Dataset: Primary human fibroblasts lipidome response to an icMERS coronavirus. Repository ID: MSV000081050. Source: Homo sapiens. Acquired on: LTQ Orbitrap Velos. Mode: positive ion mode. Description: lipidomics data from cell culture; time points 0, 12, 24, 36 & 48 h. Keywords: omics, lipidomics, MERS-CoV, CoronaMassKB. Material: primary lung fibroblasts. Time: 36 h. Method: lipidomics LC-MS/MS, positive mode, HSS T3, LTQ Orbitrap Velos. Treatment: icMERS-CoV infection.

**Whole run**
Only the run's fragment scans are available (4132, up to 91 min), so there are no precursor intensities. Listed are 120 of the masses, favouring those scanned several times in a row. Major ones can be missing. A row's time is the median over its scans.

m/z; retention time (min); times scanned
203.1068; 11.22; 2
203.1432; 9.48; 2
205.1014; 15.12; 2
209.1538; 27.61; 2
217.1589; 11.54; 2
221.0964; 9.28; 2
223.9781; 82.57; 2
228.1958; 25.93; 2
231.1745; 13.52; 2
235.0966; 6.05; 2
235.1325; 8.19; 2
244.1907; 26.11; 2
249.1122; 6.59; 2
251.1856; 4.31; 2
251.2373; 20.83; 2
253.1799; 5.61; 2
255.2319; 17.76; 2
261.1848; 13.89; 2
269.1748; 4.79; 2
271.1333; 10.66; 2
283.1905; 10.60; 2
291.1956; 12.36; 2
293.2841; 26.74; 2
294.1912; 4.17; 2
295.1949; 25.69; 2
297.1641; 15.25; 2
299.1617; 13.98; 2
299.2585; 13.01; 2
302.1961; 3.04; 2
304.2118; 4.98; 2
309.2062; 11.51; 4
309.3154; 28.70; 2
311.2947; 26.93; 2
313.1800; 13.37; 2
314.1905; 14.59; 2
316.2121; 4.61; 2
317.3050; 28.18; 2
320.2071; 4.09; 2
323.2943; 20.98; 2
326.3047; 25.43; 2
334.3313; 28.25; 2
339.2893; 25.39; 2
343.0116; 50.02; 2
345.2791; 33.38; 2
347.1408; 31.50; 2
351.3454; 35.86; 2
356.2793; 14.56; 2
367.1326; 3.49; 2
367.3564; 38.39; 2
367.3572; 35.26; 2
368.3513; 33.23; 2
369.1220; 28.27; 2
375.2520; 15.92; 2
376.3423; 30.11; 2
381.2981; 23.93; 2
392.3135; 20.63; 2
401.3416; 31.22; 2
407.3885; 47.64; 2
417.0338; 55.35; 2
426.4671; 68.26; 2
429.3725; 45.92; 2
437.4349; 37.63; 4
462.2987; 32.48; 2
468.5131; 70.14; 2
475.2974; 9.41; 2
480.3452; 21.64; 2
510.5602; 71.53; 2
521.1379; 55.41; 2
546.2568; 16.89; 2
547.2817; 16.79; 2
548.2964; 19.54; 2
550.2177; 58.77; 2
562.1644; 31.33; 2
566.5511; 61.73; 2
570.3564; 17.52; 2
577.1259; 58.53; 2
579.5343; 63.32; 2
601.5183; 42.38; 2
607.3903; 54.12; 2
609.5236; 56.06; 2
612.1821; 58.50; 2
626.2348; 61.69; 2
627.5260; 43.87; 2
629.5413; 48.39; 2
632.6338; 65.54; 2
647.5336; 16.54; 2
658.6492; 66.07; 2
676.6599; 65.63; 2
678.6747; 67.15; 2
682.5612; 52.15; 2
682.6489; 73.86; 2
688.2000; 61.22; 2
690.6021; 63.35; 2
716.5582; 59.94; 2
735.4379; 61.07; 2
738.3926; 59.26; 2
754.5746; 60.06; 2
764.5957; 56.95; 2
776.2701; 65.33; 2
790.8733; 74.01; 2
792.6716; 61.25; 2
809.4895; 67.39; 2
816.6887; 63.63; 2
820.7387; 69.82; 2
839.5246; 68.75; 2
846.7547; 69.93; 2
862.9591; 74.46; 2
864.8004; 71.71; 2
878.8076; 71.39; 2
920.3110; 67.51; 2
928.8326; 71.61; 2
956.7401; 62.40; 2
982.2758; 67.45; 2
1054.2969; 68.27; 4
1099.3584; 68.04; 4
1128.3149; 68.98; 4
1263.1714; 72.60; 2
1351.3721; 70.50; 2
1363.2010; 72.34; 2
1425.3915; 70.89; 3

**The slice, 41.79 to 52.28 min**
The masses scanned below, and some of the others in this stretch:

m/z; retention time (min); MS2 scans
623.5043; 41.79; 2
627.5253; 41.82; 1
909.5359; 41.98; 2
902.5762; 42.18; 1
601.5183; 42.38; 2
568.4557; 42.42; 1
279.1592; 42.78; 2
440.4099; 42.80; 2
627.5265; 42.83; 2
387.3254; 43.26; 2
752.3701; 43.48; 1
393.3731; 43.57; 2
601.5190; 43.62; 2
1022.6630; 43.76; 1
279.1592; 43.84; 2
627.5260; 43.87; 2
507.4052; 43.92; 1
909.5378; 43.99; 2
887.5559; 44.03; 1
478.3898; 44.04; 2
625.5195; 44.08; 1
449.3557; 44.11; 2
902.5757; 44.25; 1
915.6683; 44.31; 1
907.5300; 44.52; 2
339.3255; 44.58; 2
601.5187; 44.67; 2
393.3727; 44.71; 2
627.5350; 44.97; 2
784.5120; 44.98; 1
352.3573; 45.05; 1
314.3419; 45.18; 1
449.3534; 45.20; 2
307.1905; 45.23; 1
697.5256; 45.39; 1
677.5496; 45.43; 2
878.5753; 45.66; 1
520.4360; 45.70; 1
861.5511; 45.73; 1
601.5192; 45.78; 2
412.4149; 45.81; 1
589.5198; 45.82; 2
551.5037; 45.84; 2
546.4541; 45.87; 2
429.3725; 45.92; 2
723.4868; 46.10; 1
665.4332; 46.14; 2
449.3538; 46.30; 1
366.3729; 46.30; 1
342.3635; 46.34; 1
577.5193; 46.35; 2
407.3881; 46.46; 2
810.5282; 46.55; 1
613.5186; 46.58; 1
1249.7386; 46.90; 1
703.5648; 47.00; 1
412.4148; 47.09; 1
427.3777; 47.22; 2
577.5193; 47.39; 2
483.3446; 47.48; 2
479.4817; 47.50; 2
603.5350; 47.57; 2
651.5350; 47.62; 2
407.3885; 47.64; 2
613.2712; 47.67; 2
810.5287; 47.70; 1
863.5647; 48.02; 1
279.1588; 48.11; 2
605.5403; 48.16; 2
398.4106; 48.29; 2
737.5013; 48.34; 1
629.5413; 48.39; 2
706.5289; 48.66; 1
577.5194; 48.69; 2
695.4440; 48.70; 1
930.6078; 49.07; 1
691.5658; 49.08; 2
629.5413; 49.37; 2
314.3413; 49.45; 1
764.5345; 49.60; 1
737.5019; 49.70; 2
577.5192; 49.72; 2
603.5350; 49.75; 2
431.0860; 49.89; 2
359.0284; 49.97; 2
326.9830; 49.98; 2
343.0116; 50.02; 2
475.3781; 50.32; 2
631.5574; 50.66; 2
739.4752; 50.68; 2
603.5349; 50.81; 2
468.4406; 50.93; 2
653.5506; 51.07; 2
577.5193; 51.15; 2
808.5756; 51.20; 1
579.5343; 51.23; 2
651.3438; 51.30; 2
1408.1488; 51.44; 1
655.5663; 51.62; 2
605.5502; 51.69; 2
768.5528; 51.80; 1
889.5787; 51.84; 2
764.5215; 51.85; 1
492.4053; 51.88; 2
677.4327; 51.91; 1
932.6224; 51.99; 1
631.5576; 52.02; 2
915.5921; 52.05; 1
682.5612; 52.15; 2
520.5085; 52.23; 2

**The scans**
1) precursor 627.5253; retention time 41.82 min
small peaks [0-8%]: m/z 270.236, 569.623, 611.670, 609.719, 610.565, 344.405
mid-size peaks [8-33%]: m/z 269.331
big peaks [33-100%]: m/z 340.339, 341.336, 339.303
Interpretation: Ion formula probably C41H69O4+. What was isolated is the M+2 isotope of that ion.

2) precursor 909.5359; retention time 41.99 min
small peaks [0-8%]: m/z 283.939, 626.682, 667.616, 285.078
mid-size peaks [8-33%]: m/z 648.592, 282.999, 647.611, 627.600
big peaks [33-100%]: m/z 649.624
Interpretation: Ion formula probably C47H81NaO13P+. What was isolated is the M+2 isotope of that ion.

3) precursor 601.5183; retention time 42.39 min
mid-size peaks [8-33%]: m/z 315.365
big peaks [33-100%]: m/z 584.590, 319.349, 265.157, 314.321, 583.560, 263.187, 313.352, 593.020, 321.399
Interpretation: Ion formula probably C39H69O4+. Much of the strong signal is not assigned to this ion.

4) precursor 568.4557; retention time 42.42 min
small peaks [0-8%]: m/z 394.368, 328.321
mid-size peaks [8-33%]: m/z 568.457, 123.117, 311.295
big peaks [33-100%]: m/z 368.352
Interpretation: Ion C33H62NO6+, likely [M+H]+ of C33H61NO6; structure open. (p = 0.83).
Peaks:
  568.457 C33H62NO6+ (precursor)
  394.368 C25H48NO2+ (loss of C8H14O4)
  368.352 C23H46NO2+
  311.295 C20H39O2+
  123.117 C9H15+
Ranked candidates for C33H61NO6 [M+H]+:
  CCCCCCCCCCCCCCCCCC(=O)OCCN1C(C)(C)CC(OC(=O)CCC(=O)O)CC1(C)C (in silico) 0.21
  other 0.79

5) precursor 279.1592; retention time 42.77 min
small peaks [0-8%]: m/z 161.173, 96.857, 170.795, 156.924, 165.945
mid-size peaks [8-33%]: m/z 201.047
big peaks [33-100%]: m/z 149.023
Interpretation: Ion C16H23O4+, likely [M+H]+ of C16H22O4; structure open. (p = 0.93).
Peaks:
  149.023 C8H5O3+ (loss of C8H18O)

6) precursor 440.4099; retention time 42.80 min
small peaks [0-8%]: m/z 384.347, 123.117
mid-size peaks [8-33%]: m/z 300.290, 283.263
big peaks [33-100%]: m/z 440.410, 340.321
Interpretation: Ion C27H54NO3+, likely [M+H]+ of C27H53NO3; structure open. (p = 0.94).
Peaks:
  440.410 C27H54NO3+ (precursor)
  384.347 C23H46NO3+ (loss of C4H8)
  340.321 C21H42NO2+ (loss of C6H12O)
  300.290 C18H38NO2+ (loss of C9H16O)
  283.263 C18H35O2+ (loss of C9H19NO)
Ranked candidates for C27H53NO3 [M+H]+:
  CCCCCCCCCCCCCCCC(=O)OCCN1C(C)(C)CC(O)CC1(C)C (in silico) 0.20
  other 0.80

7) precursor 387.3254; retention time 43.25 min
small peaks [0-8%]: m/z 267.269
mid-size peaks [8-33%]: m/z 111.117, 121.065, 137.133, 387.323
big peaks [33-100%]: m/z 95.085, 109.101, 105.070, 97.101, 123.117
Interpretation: Composition C26H43O2+; not identified further. (p = 0.99).
Peaks:
  387.323 C26H43O2+ (precursor)
  267.269 C18H35O+ (loss of C8H8O)
  137.133 C10H17+
  123.117 C9H15+
  121.065 C8H9O+
  111.117 C8H15+
  109.101 C8H13+
  105.070 C8H9+
  97.101 C7H13+
  95.085 C7H11+

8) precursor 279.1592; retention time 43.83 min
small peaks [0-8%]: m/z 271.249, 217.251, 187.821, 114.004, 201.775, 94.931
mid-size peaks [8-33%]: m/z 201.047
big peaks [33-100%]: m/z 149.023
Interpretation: Ion C16H23O4+, likely [M+H]+ of C16H22O4; structure open. (p = 0.92).
Peaks:
  149.023 C8H5O3+ (loss of C8H18O)

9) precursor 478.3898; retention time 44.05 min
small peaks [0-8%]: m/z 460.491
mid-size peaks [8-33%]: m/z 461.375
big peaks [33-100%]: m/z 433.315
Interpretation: Ion formula probably C29H52NO4+. A better scan would help confirm this.

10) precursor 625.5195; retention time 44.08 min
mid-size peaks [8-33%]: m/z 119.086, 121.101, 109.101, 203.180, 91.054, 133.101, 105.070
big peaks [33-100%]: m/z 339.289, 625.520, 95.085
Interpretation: Ion C41H69O4+, likely [M+H-H2O]+ of C41H70O5; structure open. (p = 0.98).
Peaks:
  625.520 C41H69O4+ (precursor)
  339.289 C21H39O3+
  203.180 C15H23+
  133.101 C10H13+
  121.101 C9H13+
  119.086 C9H11+
  109.101 C8H13+
  105.070 C8H9+
  95.085 C7H11+
  91.054 C7H7+

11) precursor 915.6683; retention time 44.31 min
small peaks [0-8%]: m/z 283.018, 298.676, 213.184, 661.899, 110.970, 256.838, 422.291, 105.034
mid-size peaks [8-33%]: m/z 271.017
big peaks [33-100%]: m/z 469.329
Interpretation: Ion formula probably C56H92NaO8+. (p = 0.70).
Peaks:
  469.329 C28H46NaO4+
  213.184 C13H25O2+
  110.970 C2NaO4+

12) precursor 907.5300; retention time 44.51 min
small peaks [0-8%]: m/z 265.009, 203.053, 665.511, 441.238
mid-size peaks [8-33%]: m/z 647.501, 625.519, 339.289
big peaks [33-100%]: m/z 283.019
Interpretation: Ion C47H81NaO13P+, likely [M+Na]+ of C47H81O13P; structure open. (p = 0.98). Likely class: Glycerophospholipids.
Peaks:
  339.289 C21H39O3+
  283.019 C6H13NaO9P+
  265.009 C6H11NaO8P+

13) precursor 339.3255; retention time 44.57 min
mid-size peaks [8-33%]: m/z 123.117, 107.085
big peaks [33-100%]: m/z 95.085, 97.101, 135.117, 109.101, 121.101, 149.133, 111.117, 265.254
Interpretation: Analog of FA 18:1 ethyl ester; mass difference +28.0313, +C2H4. (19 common, 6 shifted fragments) Ion C22H43O2+, neutral C22H42O2. Most simply C2H4 more (chain two carbons longer, or two methyls), position undetermined. The link is tentative.
Peaks:
  149.133 C11H17+
  135.117 C10H15+
  123.117 C9H15+
  121.101 C9H13+
  111.117 C8H15+
  109.101 C8H13+
  107.085 C8H11+
  97.101 C7H13+
  95.085 C7H11+

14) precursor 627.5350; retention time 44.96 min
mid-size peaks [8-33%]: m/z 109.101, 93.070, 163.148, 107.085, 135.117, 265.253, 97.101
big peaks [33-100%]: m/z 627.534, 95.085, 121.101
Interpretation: Ion C41H71O4+, likely [M+H-H2O]+ of C41H72O5; structure open. (p = 0.97). Likely class: Glycerolipids.
Peaks:
  627.534 C41H71O4+ (precursor)
  265.253 C18H33O+
  163.148 C12H19+
  135.117 C10H15+
  121.101 C9H13+
  109.101 C8H13+
  107.085 C8H11+
  97.101 C7H13+
  95.085 C7H11+
  93.070 C7H9+

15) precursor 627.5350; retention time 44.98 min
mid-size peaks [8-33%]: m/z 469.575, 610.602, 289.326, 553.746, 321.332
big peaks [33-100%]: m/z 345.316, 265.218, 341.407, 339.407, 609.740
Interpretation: Composition C41H71O4+; not identified further. A better scan would help confirm this. Much of the strong signal is not assigned to this ion.

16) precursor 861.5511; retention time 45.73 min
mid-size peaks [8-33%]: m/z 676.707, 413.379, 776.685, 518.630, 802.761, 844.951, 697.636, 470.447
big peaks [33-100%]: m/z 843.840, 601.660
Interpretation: Ion formula probably C45H82O13P+. This ion alone may not settle the call. Much of the strong signal is not assigned to this ion.

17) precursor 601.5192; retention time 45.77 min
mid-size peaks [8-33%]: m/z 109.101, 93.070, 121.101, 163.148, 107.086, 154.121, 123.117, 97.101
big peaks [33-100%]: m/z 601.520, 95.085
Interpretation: Ion C39H69O4+, likely [M+H-H2O]+ of C39H70O5; structure open. (p = 0.96). Likely class: Glycerolipids.
Peaks:
  601.520 C39H69O4+ (precursor)
  163.148 C12H19+
  123.117 C9H15+
  121.101 C9H13+
  109.101 C8H13+
  107.086 C8H11+
  97.101 C7H13+
  95.085 C7H11+
  93.070 C7H9+

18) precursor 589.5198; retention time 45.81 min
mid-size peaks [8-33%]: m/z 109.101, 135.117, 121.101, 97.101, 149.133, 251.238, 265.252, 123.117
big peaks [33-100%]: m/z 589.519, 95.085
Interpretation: Ion C38H69O4+, likely [M+H-H2O]+ of C38H70O5; structure open. (p = 0.93).
Peaks:
  589.519 C38H69O4+ (precursor)
  265.252 C18H33O+
  251.238 C17H31O+
  149.133 C11H17+
  135.117 C10H15+
  123.117 C9H15+
  121.101 C9H13+
  109.101 C8H13+
  97.101 C7H13+
  95.085 C7H11+

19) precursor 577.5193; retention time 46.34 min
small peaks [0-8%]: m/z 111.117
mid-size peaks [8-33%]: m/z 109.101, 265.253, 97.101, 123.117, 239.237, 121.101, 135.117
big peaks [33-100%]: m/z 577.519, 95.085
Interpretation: Composition C37H69O4+; not identified further. (p = 1.00).
Peaks:
  577.519 C37H69O4+ (precursor)
  265.253 C18H33O+
  239.237 C16H31O+
  135.117 C10H15+
  123.117 C9H15+
  121.101 C9H13+
  111.117 C8H15+
  109.101 C8H13+
  97.101 C7H13+
  95.085 C7H11+

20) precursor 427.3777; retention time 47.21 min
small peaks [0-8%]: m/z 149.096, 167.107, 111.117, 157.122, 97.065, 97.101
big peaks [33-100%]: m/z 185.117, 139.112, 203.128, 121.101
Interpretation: Ion C26H51O4+, likely [M+H]+ of C26H50O4; structure open. (p = 0.98). Likely class: Fatty Acyls.
Peaks:
  203.128 C10H19O4+
  185.117 C10H17O3+
  167.107 C10H15O2+
  157.122 C9H17O2+
  149.096 C10H13O+
  139.112 C9H15O+
  121.101 C9H13+
  111.117 C8H15+
  97.101 C7H13+
  97.065 C6H9O+
Ranked candidates for C26H50O4 [M+H]+:
  bis (2ethylhexyl) sebacate, CCCCC(CC)COC(=O)CCCCCCCCC(=O)OCC(CC)CCCC 0.23
  Dioctyl sebacate, CCCCCCCCOC(=O)CCCCCCCCC(=O)OCCCCCCCC 0.09
  10-O-(2-ethylhexyl) 1-O-octyl decanedioate, CCCCCCCCOC(=O)CCCCCCCCC(=O)OCC(CC)CCCC 0.05
  bis(6-methylheptyl) decanedioate, CC(C)CCCCCOC(=O)CCCCCCCCC(=O)OCCCCCC(C)C 0.04
  other 0.59

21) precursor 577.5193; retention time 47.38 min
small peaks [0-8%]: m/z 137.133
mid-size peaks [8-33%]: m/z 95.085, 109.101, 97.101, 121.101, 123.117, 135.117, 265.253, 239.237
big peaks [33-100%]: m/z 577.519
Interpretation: Composition C37H69O4+; not identified further. (p = 1.00).
Peaks:
  577.519 C37H69O4+ (precursor)
  265.253 C18H33O+
  239.237 C16H31O+
  137.133 C10H17+
  135.117 C10H15+
  123.117 C9H15+
  121.101 C9H13+
  109.101 C8H13+
  97.101 C7H13+
  95.085 C7H11+

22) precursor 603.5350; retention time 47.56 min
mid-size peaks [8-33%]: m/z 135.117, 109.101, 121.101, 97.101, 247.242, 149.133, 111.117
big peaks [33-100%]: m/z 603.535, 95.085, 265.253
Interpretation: Ion C39H71O4+, likely [M+H-H2O]+ of C39H72O5; structure open. (p = 0.96).
Peaks:
  603.535 C39H71O4+ (precursor)
  265.253 C18H33O+
  247.242 C18H31+
  149.133 C11H17+
  135.117 C10H15+
  121.101 C9H13+
  111.117 C8H15+
  109.101 C8H13+
  97.101 C7H13+
  95.085 C7H11+

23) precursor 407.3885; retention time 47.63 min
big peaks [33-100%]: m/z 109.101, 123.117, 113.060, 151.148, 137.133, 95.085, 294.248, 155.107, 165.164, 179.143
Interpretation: Composition C27H51O2+; not identified further. (p = 0.94).
Peaks:
  179.143 C12H19O+
  165.164 C12H21+
  155.107 C9H15O2+
  151.148 C11H19+
  137.133 C10H17+
  123.117 C9H15+
  113.060 C6H9O2+
  109.101 C8H13+
  95.085 C7H11+

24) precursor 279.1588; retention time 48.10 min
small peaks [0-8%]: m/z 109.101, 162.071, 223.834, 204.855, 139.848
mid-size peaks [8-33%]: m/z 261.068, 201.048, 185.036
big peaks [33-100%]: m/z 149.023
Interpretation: Ion C16H23O4+, likely [M+H]+ of C16H22O4; structure open. (p = 0.96). Likely class: Benzene and substituted derivatives.
Peaks:
  149.023 C8H5O3+ (loss of C8H18O)
  109.101 C8H13+ (loss of C8H10O4)

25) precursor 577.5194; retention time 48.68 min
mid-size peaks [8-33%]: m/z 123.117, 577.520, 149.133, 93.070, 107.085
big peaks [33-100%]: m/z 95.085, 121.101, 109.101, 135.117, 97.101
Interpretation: Composition C37H69O4+; not identified further. (p = 1.00).
Peaks:
  577.520 C37H69O4+ (precursor)
  149.133 C11H17+
  135.117 C10H15+
  123.117 C9H15+
  121.101 C9H13+
  109.101 C8H13+
  107.085 C8H11+
  97.101 C7H13+
  95.085 C7H11+
  93.070 C7H9+

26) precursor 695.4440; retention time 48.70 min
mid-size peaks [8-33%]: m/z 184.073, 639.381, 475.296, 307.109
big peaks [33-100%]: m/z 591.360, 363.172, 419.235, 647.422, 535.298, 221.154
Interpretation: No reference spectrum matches. No confident formula. Precursor loses C4H8 to 639.381.

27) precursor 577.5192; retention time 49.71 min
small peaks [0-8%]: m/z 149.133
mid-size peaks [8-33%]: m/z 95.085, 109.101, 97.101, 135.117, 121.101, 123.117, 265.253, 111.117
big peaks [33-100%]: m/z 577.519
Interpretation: Composition C37H69O4+; not identified further. (p = 1.00).
Peaks:
  577.519 C37H69O4+ (precursor)
  265.253 C18H33O+
  149.133 C11H17+
  135.117 C10H15+
  123.117 C9H15+
  121.101 C9H13+
  111.117 C8H15+
  109.101 C8H13+
  97.101 C7H13+
  95.085 C7H11+

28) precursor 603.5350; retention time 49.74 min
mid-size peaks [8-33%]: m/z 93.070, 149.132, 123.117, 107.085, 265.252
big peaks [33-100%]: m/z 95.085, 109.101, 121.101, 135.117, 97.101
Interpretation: Ion C39H71O4+, likely [M+H-H2O]+ of C39H72O5; structure open. (p = 0.96).
Peaks:
  265.252 C18H33O+
  149.132 C11H17+
  135.117 C10H15+
  123.117 C9H15+
  121.101 C9H13+
  109.101 C8H13+
  107.085 C8H11+
  97.101 C7H13+
  95.085 C7H11+
  93.070 C7H9+

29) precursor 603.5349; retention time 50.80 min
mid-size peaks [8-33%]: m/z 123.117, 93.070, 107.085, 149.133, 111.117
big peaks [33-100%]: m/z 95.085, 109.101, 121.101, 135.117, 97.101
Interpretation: Ion C39H71O4+, likely [M+H-H2O]+ of C39H72O5; structure open. (p = 0.94).
Peaks:
  149.133 C11H17+
  135.117 C10H15+
  123.117 C9H15+
  121.101 C9H13+
  111.117 C8H15+
  109.101 C8H13+
  107.085 C8H11+
  97.101 C7H13+
  95.085 C7H11+
  93.070 C7H9+

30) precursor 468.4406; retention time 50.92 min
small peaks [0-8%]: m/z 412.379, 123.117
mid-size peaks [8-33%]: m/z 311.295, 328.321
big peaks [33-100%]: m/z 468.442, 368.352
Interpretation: [M+H]+ of C29H57NO3; a weak lead is CCCCCCCCCCCCCCCCCC(=O)OCCN1C(C)(C)CC(O)CC1(C)C or something close to it. (p = 0.58).
Peaks:
  468.442 C29H58NO3+ (precursor)
  368.352 C23H46NO2+ (loss of C6H12O)
  328.321 C20H42NO2+ (loss of C9H16O)
  311.295 C20H39O2+ (loss of C9H19NO)

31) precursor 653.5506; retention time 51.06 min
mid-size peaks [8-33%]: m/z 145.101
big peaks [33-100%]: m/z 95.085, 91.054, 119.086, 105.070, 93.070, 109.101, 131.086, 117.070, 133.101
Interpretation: Composition C43H73O4+; not identified further. (p = 0.98).
Peaks:
  145.101 C11H13+
  133.101 C10H13+
  131.086 C10H11+
  119.086 C9H11+
  117.070 C9H9+
  109.101 C8H13+
  105.070 C8H9+
  95.085 C7H11+
  93.070 C7H9+
  91.054 C7H7+

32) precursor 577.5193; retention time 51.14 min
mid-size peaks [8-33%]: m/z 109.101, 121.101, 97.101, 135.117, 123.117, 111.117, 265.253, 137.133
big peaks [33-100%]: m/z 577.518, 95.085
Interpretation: Composition C37H69O4+; not identified further. (p = 1.00).
Peaks:
  577.518 C37H69O4+ (precursor)
  265.253 C18H33O+
  137.133 C10H17+
  135.117 C10H15+
  123.117 C9H15+
  121.101 C9H13+
  111.117 C8H15+
  109.101 C8H13+
  97.101 C7H13+
  95.085 C7H11+

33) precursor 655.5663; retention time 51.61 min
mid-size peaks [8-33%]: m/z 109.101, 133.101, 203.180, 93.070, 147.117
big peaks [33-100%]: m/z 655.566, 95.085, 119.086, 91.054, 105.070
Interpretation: Ion C43H75O4+, likely [M+H-H2O]+ of C43H76O5; structure open. (p = 0.97).
Peaks:
  655.566 C43H75O4+ (precursor)
  203.180 C15H23+
  147.117 C11H15+
  133.101 C10H13+
  119.086 C9H11+
  109.101 C8H13+
  105.070 C8H9+
  95.085 C7H11+
  93.070 C7H9+
  91.054 C7H7+

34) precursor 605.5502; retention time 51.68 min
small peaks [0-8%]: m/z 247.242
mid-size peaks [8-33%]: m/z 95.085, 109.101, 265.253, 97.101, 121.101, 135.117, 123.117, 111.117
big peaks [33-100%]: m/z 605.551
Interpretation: Ion C39H73O4+, likely [M+H-H2O]+ of C39H74O5; structure open. (p = 0.95).
Peaks:
  605.551 C39H73O4+ (precursor)
  265.253 C18H33O+
  247.242 C18H31+
  135.117 C10H15+
  123.117 C9H15+
  121.101 C9H13+
  111.117 C8H15+
  109.101 C8H13+
  97.101 C7H13+
  95.085 C7H11+

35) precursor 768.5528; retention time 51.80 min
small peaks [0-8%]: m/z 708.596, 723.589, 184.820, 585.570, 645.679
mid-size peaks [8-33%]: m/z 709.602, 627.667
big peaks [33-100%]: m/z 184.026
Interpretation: Ion formula probably C43H79NO8P+. Much of the strong signal is not assigned to this ion.

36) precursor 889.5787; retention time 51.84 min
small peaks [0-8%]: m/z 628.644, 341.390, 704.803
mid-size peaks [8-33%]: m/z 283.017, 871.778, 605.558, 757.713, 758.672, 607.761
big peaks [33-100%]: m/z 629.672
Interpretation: Ion formula probably C47H86O13P+. This ion alone may not settle the call. Much of the strong signal is not assigned to this ion.

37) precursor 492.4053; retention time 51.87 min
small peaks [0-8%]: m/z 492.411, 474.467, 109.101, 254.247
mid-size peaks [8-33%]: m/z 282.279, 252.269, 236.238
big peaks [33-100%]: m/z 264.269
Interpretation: Ion formula probably C30H54NO4+. (p = 0.57).
Peaks:
  282.279 C18H36NO+
  264.269 C18H34N+
  252.269 C17H34N+
  236.238 C16H30N+

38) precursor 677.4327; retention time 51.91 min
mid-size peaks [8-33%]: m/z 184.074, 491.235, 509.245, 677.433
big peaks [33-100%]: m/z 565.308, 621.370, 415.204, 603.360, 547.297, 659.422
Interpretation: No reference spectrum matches. Formula candidates: C42H62O5P+ 0.55; C32H61N4O11+ 0.14. The first would be C42H61O5P as [M+H]+. Under C42H62O5P+: peaks explained: 659.422 C42H60O4P+, 621.370 C38H54O5P+, 603.360 C38H52O4P+, 565.308 C34H46O5P+, 547.297 C34H44O4P+, 509.245 C30H38O5P+, 491.235 C30H36O4P+, 415.204 C24H32O4P+. Precursor loses H2O to 659.422, C4H8 to 621.370.

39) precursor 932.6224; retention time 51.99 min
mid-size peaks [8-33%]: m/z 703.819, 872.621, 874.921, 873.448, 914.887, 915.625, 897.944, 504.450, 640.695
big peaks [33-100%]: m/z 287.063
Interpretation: A weak lead: PI 40:4, C49H87O13P, [M+NH4]+.

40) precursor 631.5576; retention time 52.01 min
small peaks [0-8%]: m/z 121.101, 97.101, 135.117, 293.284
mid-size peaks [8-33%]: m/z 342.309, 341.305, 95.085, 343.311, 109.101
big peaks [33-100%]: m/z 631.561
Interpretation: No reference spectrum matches. No confident formula. Fragments with one fitting formula: 135.117 C10H15+, 121.101 C9H13+, 109.101 C8H13+, 97.101 C7H13+, 95.085 C7H11+.

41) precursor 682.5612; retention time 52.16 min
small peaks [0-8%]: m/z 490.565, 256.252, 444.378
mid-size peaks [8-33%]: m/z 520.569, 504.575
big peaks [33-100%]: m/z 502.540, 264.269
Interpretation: Ion formula probably C40H76NO7+. A better scan would help confirm this.

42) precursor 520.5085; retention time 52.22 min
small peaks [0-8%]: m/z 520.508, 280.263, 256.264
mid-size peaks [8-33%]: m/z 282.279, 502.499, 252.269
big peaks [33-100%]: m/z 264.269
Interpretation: ceramide; Cer 18:1;O2/16:0; C34H67NO3; [M+H-H2O]+.
Peaks:
  520.508 C34H66NO2+ (precursor)
  502.499 C34H64NO+ (loss of H2O)
  282.279 C18H36NO+
  280.263 C18H34NO+
  264.269 C18H34N+
  252.269 C17H34N+

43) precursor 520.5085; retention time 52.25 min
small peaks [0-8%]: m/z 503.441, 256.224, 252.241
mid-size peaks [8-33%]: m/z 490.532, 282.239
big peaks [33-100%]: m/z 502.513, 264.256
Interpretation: Composition C34H66NO2+; not identified further. A better scan would help confirm this. Much of the strong signal is not assigned to this ion.

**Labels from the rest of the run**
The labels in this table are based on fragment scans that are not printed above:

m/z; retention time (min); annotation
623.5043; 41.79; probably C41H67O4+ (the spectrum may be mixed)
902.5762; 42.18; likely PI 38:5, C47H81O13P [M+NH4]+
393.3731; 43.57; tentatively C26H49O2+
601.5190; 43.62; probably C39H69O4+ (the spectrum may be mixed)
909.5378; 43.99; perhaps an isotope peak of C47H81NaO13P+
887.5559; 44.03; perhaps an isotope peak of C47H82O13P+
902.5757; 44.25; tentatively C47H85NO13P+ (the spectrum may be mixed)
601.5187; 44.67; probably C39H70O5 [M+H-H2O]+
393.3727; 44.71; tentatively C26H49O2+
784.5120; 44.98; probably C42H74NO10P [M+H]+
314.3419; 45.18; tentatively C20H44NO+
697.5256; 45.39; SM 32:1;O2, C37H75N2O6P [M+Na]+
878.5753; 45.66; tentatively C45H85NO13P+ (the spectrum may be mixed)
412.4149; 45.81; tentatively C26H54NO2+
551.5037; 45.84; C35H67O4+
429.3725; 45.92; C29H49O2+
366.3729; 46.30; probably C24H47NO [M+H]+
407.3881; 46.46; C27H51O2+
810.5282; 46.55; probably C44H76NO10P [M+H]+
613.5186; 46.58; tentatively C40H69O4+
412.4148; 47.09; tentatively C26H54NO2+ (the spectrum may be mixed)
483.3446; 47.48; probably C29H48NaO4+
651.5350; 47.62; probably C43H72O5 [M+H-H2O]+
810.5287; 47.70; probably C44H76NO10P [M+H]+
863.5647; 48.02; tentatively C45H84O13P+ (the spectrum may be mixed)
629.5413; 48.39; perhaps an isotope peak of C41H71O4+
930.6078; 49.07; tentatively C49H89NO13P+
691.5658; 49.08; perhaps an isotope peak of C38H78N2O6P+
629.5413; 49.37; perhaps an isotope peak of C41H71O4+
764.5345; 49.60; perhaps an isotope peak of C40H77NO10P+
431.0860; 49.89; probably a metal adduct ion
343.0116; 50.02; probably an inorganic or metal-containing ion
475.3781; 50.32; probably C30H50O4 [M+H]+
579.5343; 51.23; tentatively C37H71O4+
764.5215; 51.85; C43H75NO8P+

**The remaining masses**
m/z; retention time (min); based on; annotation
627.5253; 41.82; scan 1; perhaps an isotope peak of C41H69O4+
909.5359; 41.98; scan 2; perhaps an isotope peak of C47H81NaO13P+
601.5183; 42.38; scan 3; tentatively C39H69O4+ (the spectrum may be mixed)
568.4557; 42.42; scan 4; probably C33H61NO6 [M+H]+
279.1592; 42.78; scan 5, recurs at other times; probably C16H22O4 [M+H]+ (perhaps background, or a peak's tail)
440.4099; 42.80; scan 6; probably C27H53NO3 [M+H]+
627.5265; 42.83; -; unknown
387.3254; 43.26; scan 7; C26H43O2+
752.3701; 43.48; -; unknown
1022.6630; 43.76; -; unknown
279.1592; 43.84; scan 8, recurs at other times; probably C16H22O4 [M+H]+ (perhaps background, or a peak's tail)
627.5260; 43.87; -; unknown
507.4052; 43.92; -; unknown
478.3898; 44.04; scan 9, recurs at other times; tentatively C29H52NO4+ (perhaps background, or a peak's tail)
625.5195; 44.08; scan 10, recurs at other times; probably C41H70O5 [M+H-H2O]+ (perhaps background, or a peak's tail)
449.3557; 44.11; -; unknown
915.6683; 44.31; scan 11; tentatively C56H92NaO8+
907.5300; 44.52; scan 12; probably C47H81O13P [M+Na]+
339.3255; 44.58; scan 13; C22H43O2+
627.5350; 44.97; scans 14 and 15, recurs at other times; probably C41H72O5 [M+H-H2O]+ (perhaps background, or a peak's tail)
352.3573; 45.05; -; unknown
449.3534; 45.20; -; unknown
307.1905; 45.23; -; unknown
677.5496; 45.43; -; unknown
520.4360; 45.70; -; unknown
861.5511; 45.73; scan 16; tentatively C45H82O13P+ (the spectrum may be mixed)
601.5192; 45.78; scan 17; probably C39H70O5 [M+H-H2O]+
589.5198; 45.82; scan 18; probably C38H70O5 [M+H-H2O]+
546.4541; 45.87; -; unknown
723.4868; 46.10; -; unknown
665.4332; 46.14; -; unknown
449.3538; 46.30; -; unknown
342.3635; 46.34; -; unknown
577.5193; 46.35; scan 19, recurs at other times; C37H69O4+ (perhaps background, or a peak's tail)
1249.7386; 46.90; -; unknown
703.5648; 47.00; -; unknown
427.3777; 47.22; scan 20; probably C26H50O4 [M+H]+
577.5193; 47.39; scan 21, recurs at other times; C37H69O4+ (perhaps background, or a peak's tail)
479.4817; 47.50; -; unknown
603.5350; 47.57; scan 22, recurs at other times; probably C39H72O5 [M+H-H2O]+ (perhaps background, or a peak's tail)
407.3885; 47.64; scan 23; C27H51O2+
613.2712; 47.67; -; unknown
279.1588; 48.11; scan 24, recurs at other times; probably C16H22O4 [M+H]+ (perhaps background, or a peak's tail)
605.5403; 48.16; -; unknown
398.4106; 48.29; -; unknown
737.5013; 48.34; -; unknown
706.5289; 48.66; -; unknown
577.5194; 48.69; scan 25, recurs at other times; C37H69O4+ (perhaps background, or a peak's tail)
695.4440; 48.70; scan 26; unknown
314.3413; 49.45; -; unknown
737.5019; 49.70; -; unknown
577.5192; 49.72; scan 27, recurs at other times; C37H69O4+ (perhaps background, or a peak's tail)
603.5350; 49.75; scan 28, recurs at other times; probably C39H72O5 [M+H-H2O]+ (perhaps background, or a peak's tail)
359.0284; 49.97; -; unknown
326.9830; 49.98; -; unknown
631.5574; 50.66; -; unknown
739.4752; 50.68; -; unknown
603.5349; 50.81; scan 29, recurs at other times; probably C39H72O5 [M+H-H2O]+ (perhaps background, or a peak's tail)
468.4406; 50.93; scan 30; tentatively CCCCCCCCCCCCCCCCCC(=O)OCCN1C(C)(C)CC(O)CC1(C)C or an isomer, C29H57NO3 [M+H]+, usually a lab contaminant
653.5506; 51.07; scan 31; C43H73O4+
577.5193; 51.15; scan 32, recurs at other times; C37H69O4+ (perhaps background, or a peak's tail)
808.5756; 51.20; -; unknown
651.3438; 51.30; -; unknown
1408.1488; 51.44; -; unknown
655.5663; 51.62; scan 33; probably C43H76O5 [M+H-H2O]+
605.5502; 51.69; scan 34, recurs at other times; probably C39H74O5 [M+H-H2O]+ (perhaps background, or a peak's tail)
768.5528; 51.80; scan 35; tentatively C43H79NO8P+ (the spectrum may be mixed)
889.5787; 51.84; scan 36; tentatively C47H86O13P+ (the spectrum may be mixed)
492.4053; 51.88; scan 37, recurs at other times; tentatively C30H54NO4+ (perhaps background, or a peak's tail)
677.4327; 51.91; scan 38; unknown
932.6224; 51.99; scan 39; tentatively PI 40:4, C49H87O13P [M+NH4]+
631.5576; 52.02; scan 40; unknown
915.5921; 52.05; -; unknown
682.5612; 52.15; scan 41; tentatively C40H76NO7+
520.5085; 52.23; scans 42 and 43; Cer 18:1;O2/16:0, C34H67NO3 [M+H-H2O]+